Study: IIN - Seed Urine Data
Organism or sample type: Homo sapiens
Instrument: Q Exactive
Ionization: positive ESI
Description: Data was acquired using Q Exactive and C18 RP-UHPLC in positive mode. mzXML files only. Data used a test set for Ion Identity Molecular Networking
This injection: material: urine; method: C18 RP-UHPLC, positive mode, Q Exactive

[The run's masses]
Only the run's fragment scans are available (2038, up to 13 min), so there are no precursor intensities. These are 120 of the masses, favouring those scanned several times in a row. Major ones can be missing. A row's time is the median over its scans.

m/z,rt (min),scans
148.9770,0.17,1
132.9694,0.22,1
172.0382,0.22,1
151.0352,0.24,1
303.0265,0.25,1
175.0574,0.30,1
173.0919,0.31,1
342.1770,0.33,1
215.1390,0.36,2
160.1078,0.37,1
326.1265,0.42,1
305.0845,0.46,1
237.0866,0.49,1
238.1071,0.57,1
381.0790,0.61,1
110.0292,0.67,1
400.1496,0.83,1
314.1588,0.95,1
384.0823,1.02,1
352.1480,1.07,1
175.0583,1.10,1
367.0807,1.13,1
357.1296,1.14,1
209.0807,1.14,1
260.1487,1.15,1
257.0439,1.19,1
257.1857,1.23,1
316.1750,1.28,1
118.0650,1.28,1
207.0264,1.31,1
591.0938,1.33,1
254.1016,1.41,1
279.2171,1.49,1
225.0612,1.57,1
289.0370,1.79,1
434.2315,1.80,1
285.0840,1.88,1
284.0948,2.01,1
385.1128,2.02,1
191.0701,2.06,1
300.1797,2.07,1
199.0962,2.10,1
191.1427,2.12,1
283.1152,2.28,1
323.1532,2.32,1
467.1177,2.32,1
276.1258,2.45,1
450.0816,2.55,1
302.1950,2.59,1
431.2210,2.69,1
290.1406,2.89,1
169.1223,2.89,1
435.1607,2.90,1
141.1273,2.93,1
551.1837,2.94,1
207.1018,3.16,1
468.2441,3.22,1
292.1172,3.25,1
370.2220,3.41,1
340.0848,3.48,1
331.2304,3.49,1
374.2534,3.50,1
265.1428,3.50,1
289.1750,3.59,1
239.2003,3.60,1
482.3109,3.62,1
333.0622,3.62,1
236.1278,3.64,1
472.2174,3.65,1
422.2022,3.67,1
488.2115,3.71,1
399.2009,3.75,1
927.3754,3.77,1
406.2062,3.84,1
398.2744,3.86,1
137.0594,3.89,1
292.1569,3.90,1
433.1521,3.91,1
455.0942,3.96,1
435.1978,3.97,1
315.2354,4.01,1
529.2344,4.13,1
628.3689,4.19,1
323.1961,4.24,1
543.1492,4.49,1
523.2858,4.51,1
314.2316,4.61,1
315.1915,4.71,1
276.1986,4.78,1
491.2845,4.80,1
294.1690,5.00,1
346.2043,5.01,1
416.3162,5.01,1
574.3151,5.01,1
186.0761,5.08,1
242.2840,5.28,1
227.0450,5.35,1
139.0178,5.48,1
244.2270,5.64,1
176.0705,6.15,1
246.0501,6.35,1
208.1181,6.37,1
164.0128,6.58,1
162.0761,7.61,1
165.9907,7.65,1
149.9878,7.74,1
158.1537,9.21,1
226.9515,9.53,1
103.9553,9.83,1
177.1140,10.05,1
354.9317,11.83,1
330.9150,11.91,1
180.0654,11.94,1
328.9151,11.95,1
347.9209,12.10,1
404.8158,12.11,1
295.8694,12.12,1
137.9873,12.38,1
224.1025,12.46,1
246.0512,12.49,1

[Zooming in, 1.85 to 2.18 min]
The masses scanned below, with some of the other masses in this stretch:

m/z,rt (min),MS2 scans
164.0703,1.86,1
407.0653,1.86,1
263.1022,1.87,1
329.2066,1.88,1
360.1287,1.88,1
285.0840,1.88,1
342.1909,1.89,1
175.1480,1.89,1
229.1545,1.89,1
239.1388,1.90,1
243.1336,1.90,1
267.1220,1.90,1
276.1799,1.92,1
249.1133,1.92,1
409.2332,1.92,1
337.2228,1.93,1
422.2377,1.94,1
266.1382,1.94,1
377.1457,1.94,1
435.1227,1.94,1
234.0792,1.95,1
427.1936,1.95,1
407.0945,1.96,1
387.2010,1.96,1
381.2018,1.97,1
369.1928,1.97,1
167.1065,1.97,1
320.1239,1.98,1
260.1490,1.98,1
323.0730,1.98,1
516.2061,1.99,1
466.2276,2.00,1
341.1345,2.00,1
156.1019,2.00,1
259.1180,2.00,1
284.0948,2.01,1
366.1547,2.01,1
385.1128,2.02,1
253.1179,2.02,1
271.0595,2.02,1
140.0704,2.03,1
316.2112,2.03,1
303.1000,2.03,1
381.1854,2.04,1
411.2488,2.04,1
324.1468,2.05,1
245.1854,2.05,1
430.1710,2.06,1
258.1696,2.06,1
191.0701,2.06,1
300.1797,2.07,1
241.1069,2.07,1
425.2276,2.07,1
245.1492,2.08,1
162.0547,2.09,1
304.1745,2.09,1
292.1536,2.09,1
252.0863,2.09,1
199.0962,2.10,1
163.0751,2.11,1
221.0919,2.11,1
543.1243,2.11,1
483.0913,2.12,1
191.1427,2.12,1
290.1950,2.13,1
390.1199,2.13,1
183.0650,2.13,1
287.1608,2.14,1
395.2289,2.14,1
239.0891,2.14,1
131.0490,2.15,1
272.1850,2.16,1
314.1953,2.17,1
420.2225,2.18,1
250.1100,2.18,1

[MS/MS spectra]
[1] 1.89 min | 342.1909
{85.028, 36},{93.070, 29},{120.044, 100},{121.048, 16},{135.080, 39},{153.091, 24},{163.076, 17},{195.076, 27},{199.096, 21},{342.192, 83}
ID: A weak lead: CAR 10:3;O2, C17H27NO6, [M+H]+. (p = 0.61).
Fragment ions:
  85.028 C4H5O2+
  93.070 C7H9+
  120.044 C7H6NO+
  135.080 C9H11O+
  153.091 C9H13O2+
  163.076 C10H11O2+
  199.096 C10H15O4+
  342.192 precursor

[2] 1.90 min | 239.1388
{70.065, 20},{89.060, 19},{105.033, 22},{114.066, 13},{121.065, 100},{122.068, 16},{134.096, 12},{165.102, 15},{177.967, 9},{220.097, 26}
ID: C12H19N2O3+; most likely C12H15NO3 as [M+NH4]+. No structure assigned. (p = 0.77).
Fragment ions:
  70.065 C4H8N+
  105.033 C7H5O+
  121.065 C8H9O+
  134.096 C9H12N+
  165.102 C9H13N2O+ (loss of C3H6O2)

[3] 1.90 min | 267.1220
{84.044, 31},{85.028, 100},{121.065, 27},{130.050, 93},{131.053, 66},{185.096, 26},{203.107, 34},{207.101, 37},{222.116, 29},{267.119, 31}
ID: Ion formula probably C14H19O5+. (p = 0.81).
Fragment ions:
  85.028 C4H5O2+
  121.065 C8H9O+
  185.096 C13H13O+
  203.107 C13H15O2+ (loss of CH2O2 + H2O)
  207.101 C12H15O3+ (loss of C2H4O2)

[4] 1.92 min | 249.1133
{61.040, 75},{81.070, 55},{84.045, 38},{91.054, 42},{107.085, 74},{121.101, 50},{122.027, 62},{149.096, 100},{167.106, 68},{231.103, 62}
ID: Neutral losses: H2O to 231.103. Low-mass fragments fit 149.096 C10H13O+, 121.101 C9H13+, 107.085 C8H11+, 91.054 C7H7+, 84.045 C4H6NO+, 81.070 C6H9+. Possible markers: 91.054 (benzyl or tropylium), 84.045 (glutamate or glutamine fragment).

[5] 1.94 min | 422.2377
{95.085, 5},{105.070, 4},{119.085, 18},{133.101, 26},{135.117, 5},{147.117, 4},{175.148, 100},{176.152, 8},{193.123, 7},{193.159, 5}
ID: C19H36NO9+; most likely C19H32O9 as [M+NH4]+. No structure assigned. (p = 0.81).
Fragment ions:
  95.085 C7H11+
  119.085 C9H11+
  133.101 C10H13+
  135.117 C10H15+
  147.117 C11H15+
  175.148 C13H19+
  193.123 C12H17O2+
  193.159 C13H21O+

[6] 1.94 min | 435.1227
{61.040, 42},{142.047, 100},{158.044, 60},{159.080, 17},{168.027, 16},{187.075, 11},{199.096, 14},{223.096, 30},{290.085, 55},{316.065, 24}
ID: Likely N6-Threonylcarbamoyladenosine, CC(O)C(NC(=O)Nc1ncnc2c1ncn2C1OC(CO)C(O)C1O)C(=O)O (C15H20N6O8, [M+Na]+). (p = 0.74). Likely class: Purine nucleosides.
Possible structures for C15H20N6O8 [M+Na]+ (probability):
  N6-Threonylcarbamoyladenosine, CC(O)C(NC(=O)Nc1ncnc2c1ncn2C1OC(CO)C(O)C1O)C(=O)O 0.74
  not listed 0.26
Fragment ions:
  142.047 C4H9NNaO3+
  159.080 C11H11O+
  168.027 C5H7NNaO4+
  316.065 C11H11N5NaO5+

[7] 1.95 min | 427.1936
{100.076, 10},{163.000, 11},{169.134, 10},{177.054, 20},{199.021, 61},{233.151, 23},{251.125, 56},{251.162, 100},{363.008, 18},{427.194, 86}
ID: Elutes with scan 5, and the two masses fit one molecule, C19H32O9, as [M+NH4]+ there and [M+Na]+ here. So this ion is probably C19H32NaO9+.
Fragment ions:
  163.000 C6H4NaO4+
  177.054 C10H9O3+
  199.021 C6H8NaO6+
  233.151 C13H22NaO2+
  251.125 C12H20NaO4+
  251.162 C13H24NaO3+
  427.194 precursor

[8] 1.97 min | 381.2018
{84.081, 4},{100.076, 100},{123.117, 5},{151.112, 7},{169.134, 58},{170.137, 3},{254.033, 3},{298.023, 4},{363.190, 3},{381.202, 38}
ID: Level 4: C19H28N2O6 | [M+H]+.
Fragment ions:
  100.076 C5H10NO+
  123.117 C9H15+
  151.112 C10H15O+
  169.134 C9H17N2O+
  381.202 precursor

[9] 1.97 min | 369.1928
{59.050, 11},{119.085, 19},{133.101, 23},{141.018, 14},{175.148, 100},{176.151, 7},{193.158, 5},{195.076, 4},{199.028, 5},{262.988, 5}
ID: Low-mass fragments fit 133.101 C10H13+, 119.085 C9H11+, 59.050 C3H7O+. Candidate ion formulas, none certain: C16H33O7S+, score 0.10.

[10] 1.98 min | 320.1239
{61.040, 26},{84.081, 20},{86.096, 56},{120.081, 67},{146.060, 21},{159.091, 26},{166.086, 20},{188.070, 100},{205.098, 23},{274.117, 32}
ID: C15H18N3O5+; most likely C15H17N3O5 as [M+H]+. No structure assigned. (p = 0.95). Likely class: Carboxylic acids and derivatives.
Possible structures for C15H17N3O5 [M+H]+ (probability):
  aspartyltryptophan, NC(CC(=O)O)C(=O)NC(Cc1c[nH]c2ccccc12)C(=O)O 0.44
  not listed 0.56
Fragment ions:
  84.081 C5H10N+
  86.096 C5H12N+
  120.081 C8H10N+
  146.060 C9H8NO+
  159.091 C10H11N2+
  166.086 C9H12NO2+
  188.070 C11H10NO2+
  205.098 C11H13N2O2+

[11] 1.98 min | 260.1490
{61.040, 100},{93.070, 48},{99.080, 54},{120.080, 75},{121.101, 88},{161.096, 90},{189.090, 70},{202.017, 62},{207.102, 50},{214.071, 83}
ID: Ion formula probably C12H22NO5+. (p = 0.83).
Fragment ions:
  93.070 C7H9+
  99.080 C6H11O+
  120.080 C8H10N+
  121.101 C9H13+
  161.096 C11H13O+
  189.090 C12H13O2+
  207.102 C12H15O3+ (loss of 2 H2O + NH3)

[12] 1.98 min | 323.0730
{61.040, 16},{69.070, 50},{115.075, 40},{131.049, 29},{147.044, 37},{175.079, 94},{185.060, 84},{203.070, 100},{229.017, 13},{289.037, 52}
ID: Low-mass fragments fit 115.075 C6H11O2+, 69.070 C5H9+.

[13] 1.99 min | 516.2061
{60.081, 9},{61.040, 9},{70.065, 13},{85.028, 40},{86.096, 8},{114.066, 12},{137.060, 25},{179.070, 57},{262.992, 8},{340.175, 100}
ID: C23H34NO12+; most likely C23H33NO12 as [M+H]+. No structure assigned. (p = 0.78).
Possible structures for C23H33NO12 [M+H]+ (probability):
  COc1cc(CCC(=O)OC(CC(=O)[O-])C[N+](C)(C)C)ccc1OC1OC(C(=O)O)C(O)C(O)C1O (in silico) 0.15
  not listed 0.85
Fragment ions:
  60.081 C3H10N+
  70.065 C4H8N+
  85.028 C4H5O2+
  86.096 C5H12N+
  137.060 C8H9O2+
  179.070 C10H11O3+
  340.175 C17H26NO6+

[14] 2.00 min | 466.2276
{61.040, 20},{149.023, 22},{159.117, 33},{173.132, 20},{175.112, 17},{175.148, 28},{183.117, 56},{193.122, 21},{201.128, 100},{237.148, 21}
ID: Candidate ion formulas, none certain: C20H36NO11+, score 0.90. Under C20H36NO11+: fragment formulas: 237.148 C14H21O3+, 201.128 C14H17O+, 193.122 C12H17O2+, 183.117 C14H15+, 175.148 C13H19+, 175.112 C12H15O+, 173.132 C13H17+, 159.117 C12H15+, 149.023 C8H5O3+.

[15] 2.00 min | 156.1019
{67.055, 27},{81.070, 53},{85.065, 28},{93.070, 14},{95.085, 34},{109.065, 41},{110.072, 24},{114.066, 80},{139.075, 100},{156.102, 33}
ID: Ion formula C8H14NO2+; adduct and structure open. (p = 0.99).
Fragment ions:
  67.055 C5H7+ (loss of C3H7NO2)
  81.070 C6H9+ (loss of C2H5NO2)
  85.065 C5H9O+ (loss of C3H5NO)
  93.070 C7H9+ (loss of CH5NO2)
  95.085 C7H11+ (loss of CH3NO2)
  109.065 C7H9O+ (loss of CH5NO)
  139.075 C8H11O2+ (loss of NH3)
  156.102 precursor

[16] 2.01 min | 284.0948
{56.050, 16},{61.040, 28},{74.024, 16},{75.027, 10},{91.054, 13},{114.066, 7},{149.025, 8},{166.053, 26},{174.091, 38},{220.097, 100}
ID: C13H18NO4S+; most likely C13H17NO4S as [M+H]+. No structure assigned. (p = 0.98). Likely class: Carboxylic acids and derivatives.
Possible structures for C13H17NO4S [M+H]+ (probability):
  4-methylsulfinyl-2-[(2-phenylacetyl)amino]butanoic acid, CS(=O)CCC(NC(=O)Cc1ccccc1)C(=O)O (in silico) 0.22
  not listed 0.78
Fragment ions:
  56.050 C3H6N+
  74.024 C2H4NO2+
  75.027 C3H7S+
  91.054 C7H7+
  166.053 C5H12NO3S+
  174.091 C11H12NO+
  220.097 C12H14NO3+ (loss of CH4OS)

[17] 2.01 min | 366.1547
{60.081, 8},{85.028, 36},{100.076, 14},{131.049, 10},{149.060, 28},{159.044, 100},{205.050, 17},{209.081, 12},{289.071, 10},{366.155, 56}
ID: C18H24NO7+; most likely C18H23NO7 as [M+H]+. No structure assigned. (p = 0.89).
Fragment ions:
  60.081 C3H10N+
  85.028 C4H5O2+
  100.076 C5H10NO+
  131.049 C9H7O+
  149.060 C9H9O2+
  159.044 C10H7O2+
  205.050 C11H9O4+
  209.081 C11H13O4+
  289.071 C15H13O6+
  366.155 precursor

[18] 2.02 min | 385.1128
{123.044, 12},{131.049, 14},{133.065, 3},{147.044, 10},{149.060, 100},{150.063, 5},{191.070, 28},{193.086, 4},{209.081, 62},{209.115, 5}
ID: Ion formula C17H21O10+; adduct and structure open. (p = 0.99).
Fragment ions:
  123.044 C7H7O2+
  131.049 C9H7O+
  147.044 C9H7O2+
  149.060 C9H9O2+
  191.070 C11H11O3+
  193.086 C11H13O3+
  209.081 C11H13O4+

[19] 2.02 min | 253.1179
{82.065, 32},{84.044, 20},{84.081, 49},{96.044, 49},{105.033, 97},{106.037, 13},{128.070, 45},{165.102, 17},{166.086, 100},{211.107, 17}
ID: C12H17N2O4+; most likely C12H16N2O4 as [M+H]+. No structure assigned. (p = 0.85). Likely class: Carboxylic acids and derivatives.
Fragment ions:
  82.065 C5H8N+
  84.044 C4H6NO+
  84.081 C5H10N+
  96.044 C5H6NO+
  105.033 C7H5O+
  128.070 C6H10NO2+
  165.102 C9H13N2O+ (loss of C3H4O3)
  166.086 C9H12NO2+ (loss of C3H5NO2)
  211.107 C10H15N2O3+ (loss of C2H2O)

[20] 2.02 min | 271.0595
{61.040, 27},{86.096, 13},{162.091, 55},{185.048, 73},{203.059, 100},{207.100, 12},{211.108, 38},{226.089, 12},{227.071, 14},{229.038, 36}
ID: Neutral losses: CO2 to 227.071. Low-mass fragments fit 86.096 C5H12N+.

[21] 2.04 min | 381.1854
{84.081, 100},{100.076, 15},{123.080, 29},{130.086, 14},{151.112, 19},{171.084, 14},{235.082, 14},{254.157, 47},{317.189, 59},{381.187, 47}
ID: Low-mass fragments fit 151.112 C10H15O+, 130.086 C6H12NO2+, 123.080 C8H11O+, 100.076 C5H10NO+, 84.081 C5H10N+. Possible markers: 84.081 (lysine or pipecolate immonium).

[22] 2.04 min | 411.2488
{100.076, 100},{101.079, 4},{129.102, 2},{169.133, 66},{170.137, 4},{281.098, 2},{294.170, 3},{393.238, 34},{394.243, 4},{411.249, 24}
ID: Ion formula probably C21H35N2O6+. (p = 0.53).
Fragment ions:
  100.076 C5H10NO+
  169.133 C9H17N2O+
  393.238 C21H33N2O5+ (loss of H2O)
  411.249 precursor

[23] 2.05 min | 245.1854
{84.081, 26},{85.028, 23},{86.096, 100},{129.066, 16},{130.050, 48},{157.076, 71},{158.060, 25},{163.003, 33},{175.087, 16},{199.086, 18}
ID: C12H25N2O3+; most likely C12H24N2O3 as [M+H]+. No structure assigned. (p = 0.95). Likely class: Carboxylic acids and derivatives.
Fragment ions:
  84.081 C5H10N+
  85.028 C4H5O2+
  86.096 C5H12N+
  129.066 C5H9N2O2+
  130.050 C5H8NO3+

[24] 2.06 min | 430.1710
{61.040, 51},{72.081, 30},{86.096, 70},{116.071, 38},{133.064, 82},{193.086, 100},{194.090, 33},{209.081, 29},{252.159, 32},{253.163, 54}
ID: Low-mass fragments fit 116.071 C5H10NO2+, 86.096 C5H12N+, 72.081 C4H10N+. Possible markers: 86.096 (leucine or isoleucine immonium).

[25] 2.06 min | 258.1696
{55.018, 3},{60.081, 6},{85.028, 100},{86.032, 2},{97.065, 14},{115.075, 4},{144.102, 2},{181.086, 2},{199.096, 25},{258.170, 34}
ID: Fragments are those of a acylcarnitine. Mass fits CAR 6:1, C13H23NO4, as [M+H]+.
Fragment ions:
  60.081 C3H10N+
  85.028 C4H5O2+
  97.065 C6H9O+
  199.096 C10H15O4+ (loss of C3H9N)
  258.170 precursor

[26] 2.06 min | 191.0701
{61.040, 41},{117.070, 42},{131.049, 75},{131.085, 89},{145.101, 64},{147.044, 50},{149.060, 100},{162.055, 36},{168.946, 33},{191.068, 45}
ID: Ion formula C11H11O3+; adduct and structure open. (p = 1.00).
Fragment ions:
  117.070 C9H9+ (loss of C2H2O3)
  131.049 C9H7O+ (loss of C2H4O2)
  147.044 C9H7O2+ (loss of C2H4O)
  149.060 C9H9O2+ (loss of C2H2O)
  191.068 precursor

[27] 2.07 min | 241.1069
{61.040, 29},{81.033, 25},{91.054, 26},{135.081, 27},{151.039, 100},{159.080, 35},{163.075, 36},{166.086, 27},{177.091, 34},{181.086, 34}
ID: C12H17O5+; most likely C12H16O5 as [M+H]+. No structure assigned. (p = 0.78).
Possible structures for C12H16O5 [M+H]+ (probability):
  2-carboxyethyl-5-furanpentanoic acid, O=C(O)CCCCc1ccc(CCC(=O)O)o1 0.10
  O=C(O)CC1CCC2OC3CC2(CCC3=O)O1 0.05
  not listed 0.85
Fragment ions:
  81.033 C5H5O+
  91.054 C7H7+
  135.081 C9H11O+
  151.039 C8H7O3+ (loss of C4H10O2)
  159.080 C11H11O+
  163.075 C10H11O2+ (loss of C2H6O3)
  177.091 C11H13O2+ (loss of CH2O2 + H2O)
  181.086 C10H13O3+ (loss of C2H4O2)

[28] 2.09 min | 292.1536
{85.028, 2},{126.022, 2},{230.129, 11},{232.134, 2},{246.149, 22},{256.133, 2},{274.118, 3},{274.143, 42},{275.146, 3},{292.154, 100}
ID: C16H22NO4+; most likely C16H21NO4 as [M+H]+. No structure assigned. (p = 0.82).
Possible structures for C16H21NO4 [M+H]+ (probability):
  O=C1CC2CC3C(=O)C4(O)N5CCCC13C4(C2)C(O)CC5 0.21
  O=C1C=C2C(O)(CCCN3CCC4=CCC(O)CC423)CO1 0.04
  not listed 0.75
Fragment ions:
  85.028 C4H5O2+
  230.129 C15H18O2+•
  246.149 C15H20NO2+ (loss of CH2O2)
  256.133 C16H18NO2+ (loss of 2 H2O)
  274.143 C16H20NO3+ (loss of H2O)
  292.154 precursor

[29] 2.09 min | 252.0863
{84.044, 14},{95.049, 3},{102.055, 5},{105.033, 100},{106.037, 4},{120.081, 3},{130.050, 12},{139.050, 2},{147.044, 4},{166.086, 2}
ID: Level 2: 2-(phenylcarbonylamino)pentanedioic acid | C12H13NO5 | [M+H]+ | O=C(O)CCC(NC(=O)c1ccccc1)C(=O)O. (Carboxylic acids and derivatives).
Fragment ions:
  84.044 C4H6NO+
  102.055 C4H8NO2+
  105.033 C7H5O+ benzoyl
  130.050 C5H8NO3+

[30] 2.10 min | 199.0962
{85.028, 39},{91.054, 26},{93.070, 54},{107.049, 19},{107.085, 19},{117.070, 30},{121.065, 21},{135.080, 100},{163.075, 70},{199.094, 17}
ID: Ion formula C10H15O4+; adduct and structure open. (p = 1.00).
Fragment ions:
  85.028 C4H5O2+
  91.054 C7H7+
  93.070 C7H9+
  107.049 C7H7O+ (loss of C3H8O3)
  107.085 C8H11+ (loss of C2H4O4)
  117.070 C9H9+
  121.065 C8H9O+ (loss of C2H6O3)
  135.080 C9H11O+ (loss of CH2O2 + H2O)
  163.075 C10H11O2+ (loss of 2 H2O)
  199.094 precursor

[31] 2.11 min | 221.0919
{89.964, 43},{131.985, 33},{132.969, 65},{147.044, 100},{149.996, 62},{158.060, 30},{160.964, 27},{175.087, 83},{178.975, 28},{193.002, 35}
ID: C11H13N2O3+; most likely C11H12N2O3 as [M+H]+. No structure assigned. Some main peaks are unassigned, so the spectrum may be mixed.

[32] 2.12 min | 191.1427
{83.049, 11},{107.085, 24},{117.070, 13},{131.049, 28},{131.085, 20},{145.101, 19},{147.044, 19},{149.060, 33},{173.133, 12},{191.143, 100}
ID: Ion formula C13H19O+; adduct and structure open. (p = 0.99).
Fragment ions:
  83.049 C5H7O+
  107.085 C8H11+ (loss of C5H8O)
  117.070 C9H9+ (loss of C4H10O)
  131.085 C10H11+ (loss of C3H8O)
  145.101 C11H13+ (loss of C2H6O)
  173.133 C13H17+ (loss of H2O)
  191.143 precursor

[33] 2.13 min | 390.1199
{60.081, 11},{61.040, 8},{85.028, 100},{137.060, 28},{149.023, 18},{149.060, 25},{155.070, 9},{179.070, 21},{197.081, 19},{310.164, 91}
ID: C16H24NO8S+; most likely C16H23NO8S as [M+H]+. No structure assigned. (p = 0.89).
Possible structures for C16H23NO8S [M+H]+ (probability):
  C[N+](C)(C)CC(CC(=O)[O-])OC(=O)CCc1cccc(OS(=O)(=O)O)c1 (in silico) 0.16
  not listed 0.84
Fragment ions:
  60.081 C3H10N+
  85.028 C4H5O2+
  137.060 C8H9O2+
  149.023 C8H5O3+
  149.060 C9H9O2+
  155.070 C8H11O3+
  179.070 C10H11O3+
  197.081 C10H13O4+
  310.164 C16H24NO5+ (loss of SO3)

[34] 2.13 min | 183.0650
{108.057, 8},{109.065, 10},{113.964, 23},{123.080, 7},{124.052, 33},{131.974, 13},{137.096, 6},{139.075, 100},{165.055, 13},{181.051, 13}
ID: Ion formula C9H11O4+; adduct and structure open. (p = 1.00).
Fragment ions:
  109.065 C7H9O+ (loss of C2H2O3)
  124.052 C7H8O2+•
  139.075 C8H11O2+ (loss of CO2)
  165.055 C9H9O3+ (loss of H2O)

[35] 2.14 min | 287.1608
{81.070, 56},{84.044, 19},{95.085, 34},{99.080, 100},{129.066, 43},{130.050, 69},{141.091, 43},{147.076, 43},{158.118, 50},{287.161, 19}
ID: C13H23N2O5+; most likely C13H22N2O5 as [M+H]+. No structure assigned. (p = 0.96). Likely class: Carboxylic acids and derivatives.
Fragment ions:
  81.070 C6H9+
  84.044 C4H6NO+
  95.085 C7H11+
  99.080 C6H11O+
  129.066 C5H9N2O2+
  130.050 C5H8NO3+
  141.091 C8H13O2+
  147.076 C5H11N2O3+
  158.118 C8H16NO2+
  287.161 precursor

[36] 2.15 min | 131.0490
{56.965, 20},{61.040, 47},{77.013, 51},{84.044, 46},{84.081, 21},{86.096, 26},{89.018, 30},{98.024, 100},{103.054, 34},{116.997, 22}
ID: Neutral losses: CO to 103.054. Low-mass fragments fit 103.054 C8H7+, 84.081 C5H10N+. Possible markers: 84.081 (lysine or pipecolate immonium).

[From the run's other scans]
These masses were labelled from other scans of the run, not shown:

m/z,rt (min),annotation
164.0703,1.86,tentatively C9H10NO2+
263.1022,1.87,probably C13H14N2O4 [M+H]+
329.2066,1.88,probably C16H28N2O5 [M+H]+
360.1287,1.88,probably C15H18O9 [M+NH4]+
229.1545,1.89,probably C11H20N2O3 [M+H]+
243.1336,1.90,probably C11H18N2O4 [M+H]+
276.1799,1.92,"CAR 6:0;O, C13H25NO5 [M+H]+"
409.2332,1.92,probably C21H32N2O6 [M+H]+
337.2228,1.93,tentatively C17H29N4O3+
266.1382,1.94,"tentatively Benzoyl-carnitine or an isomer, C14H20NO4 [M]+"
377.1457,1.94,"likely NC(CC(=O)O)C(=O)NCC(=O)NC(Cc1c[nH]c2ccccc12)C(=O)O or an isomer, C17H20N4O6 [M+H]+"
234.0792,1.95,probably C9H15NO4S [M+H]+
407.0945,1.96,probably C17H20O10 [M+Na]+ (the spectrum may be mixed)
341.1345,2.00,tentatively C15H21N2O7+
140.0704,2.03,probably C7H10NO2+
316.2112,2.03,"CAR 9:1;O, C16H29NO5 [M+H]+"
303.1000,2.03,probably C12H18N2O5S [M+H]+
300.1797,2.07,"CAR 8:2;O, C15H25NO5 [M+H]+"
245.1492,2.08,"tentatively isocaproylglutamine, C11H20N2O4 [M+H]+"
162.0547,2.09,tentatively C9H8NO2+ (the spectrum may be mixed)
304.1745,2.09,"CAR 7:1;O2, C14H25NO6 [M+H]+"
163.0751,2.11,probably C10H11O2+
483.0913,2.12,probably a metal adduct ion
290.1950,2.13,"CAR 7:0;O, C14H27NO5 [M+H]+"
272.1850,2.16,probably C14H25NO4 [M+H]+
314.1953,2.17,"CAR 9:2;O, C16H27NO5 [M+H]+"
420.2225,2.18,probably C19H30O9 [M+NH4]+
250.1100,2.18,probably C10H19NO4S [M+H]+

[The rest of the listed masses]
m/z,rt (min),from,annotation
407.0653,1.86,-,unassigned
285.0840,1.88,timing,probably [M+Na]+ of the molecule that gives 263.1022 (C13H14N2O4)
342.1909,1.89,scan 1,"tentatively CAR 10:3;O2, C17H27NO6 [M+H]+"
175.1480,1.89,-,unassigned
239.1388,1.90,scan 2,probably C12H15NO3 [M+NH4]+
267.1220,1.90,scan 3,tentatively C14H19O5+
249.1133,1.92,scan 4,unassigned
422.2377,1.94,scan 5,probably C19H32O9 [M+NH4]+
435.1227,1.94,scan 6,"likely N6-Threonylcarbamoyladenosine, C15H20N6O8 [M+Na]+"
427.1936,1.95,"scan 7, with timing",probably [M+Na]+ of the molecule that gives 422.2377 (C19H32O9)
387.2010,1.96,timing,probably [M+H-H2O]+ of the molecule that gives 422.2377 (C19H32O9)
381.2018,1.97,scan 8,probably C19H28N2O6 [M+H]+
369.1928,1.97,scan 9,unassigned
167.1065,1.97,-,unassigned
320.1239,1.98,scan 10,probably C15H17N3O5 [M+H]+
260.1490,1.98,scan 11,tentatively C12H22NO5+
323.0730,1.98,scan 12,unassigned
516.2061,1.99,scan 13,probably C23H33NO12 [M+H]+
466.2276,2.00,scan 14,unassigned
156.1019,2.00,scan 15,C8H14NO2+
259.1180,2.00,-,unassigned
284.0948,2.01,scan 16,probably C13H17NO4S [M+H]+
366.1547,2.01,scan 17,probably C18H23NO7 [M+H]+
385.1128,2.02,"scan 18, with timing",probably [M+H]+ of the molecule that gives 407.0945 (C17H20O10)
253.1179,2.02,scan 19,probably C12H16N2O4 [M+H]+
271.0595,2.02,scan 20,unassigned
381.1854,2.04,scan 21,unassigned
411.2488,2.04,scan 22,tentatively C21H35N2O6+
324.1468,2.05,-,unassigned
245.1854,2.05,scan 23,probably C12H24N2O3 [M+H]+
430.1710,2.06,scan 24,unassigned
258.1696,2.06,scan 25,"CAR 6:1, C13H23NO4 [M+H]+"
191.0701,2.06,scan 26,C11H11O3+
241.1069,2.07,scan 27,probably C12H16O5 [M+H]+
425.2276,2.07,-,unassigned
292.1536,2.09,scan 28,probably C16H21NO4 [M+H]+
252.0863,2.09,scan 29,"putatively 2-(phenylcarbonylamino)pentanedioic acid, C12H13NO5 [M+H]+"
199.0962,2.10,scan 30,C10H15O4+
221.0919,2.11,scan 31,probably C11H12N2O3 [M+H]+ (the spectrum may be mixed)
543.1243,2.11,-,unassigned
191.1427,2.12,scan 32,C13H19O+
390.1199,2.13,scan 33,probably C16H23NO8S [M+H]+
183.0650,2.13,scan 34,C9H11O4+
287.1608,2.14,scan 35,probably C13H22N2O5 [M+H]+
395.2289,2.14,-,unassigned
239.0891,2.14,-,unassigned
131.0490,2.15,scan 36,unassigned

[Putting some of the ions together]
- At 1.87 min, 2 masses probably come from one molecule, C13H14N2O4: 263.1022 [M+H]+ and 285.0840 [M+Na]+.
- At 1.94 min, 3 masses probably come from one molecule, C19H32O9: 422.2377 [M+NH4]+, 427.1936 [M+Na]+ and 387.2010 [M+H-H2O]+.
- At 1.96 min, 2 masses probably come from one molecule, C17H20O10: 407.0945 [M+Na]+ and 385.1128 [M+H]+.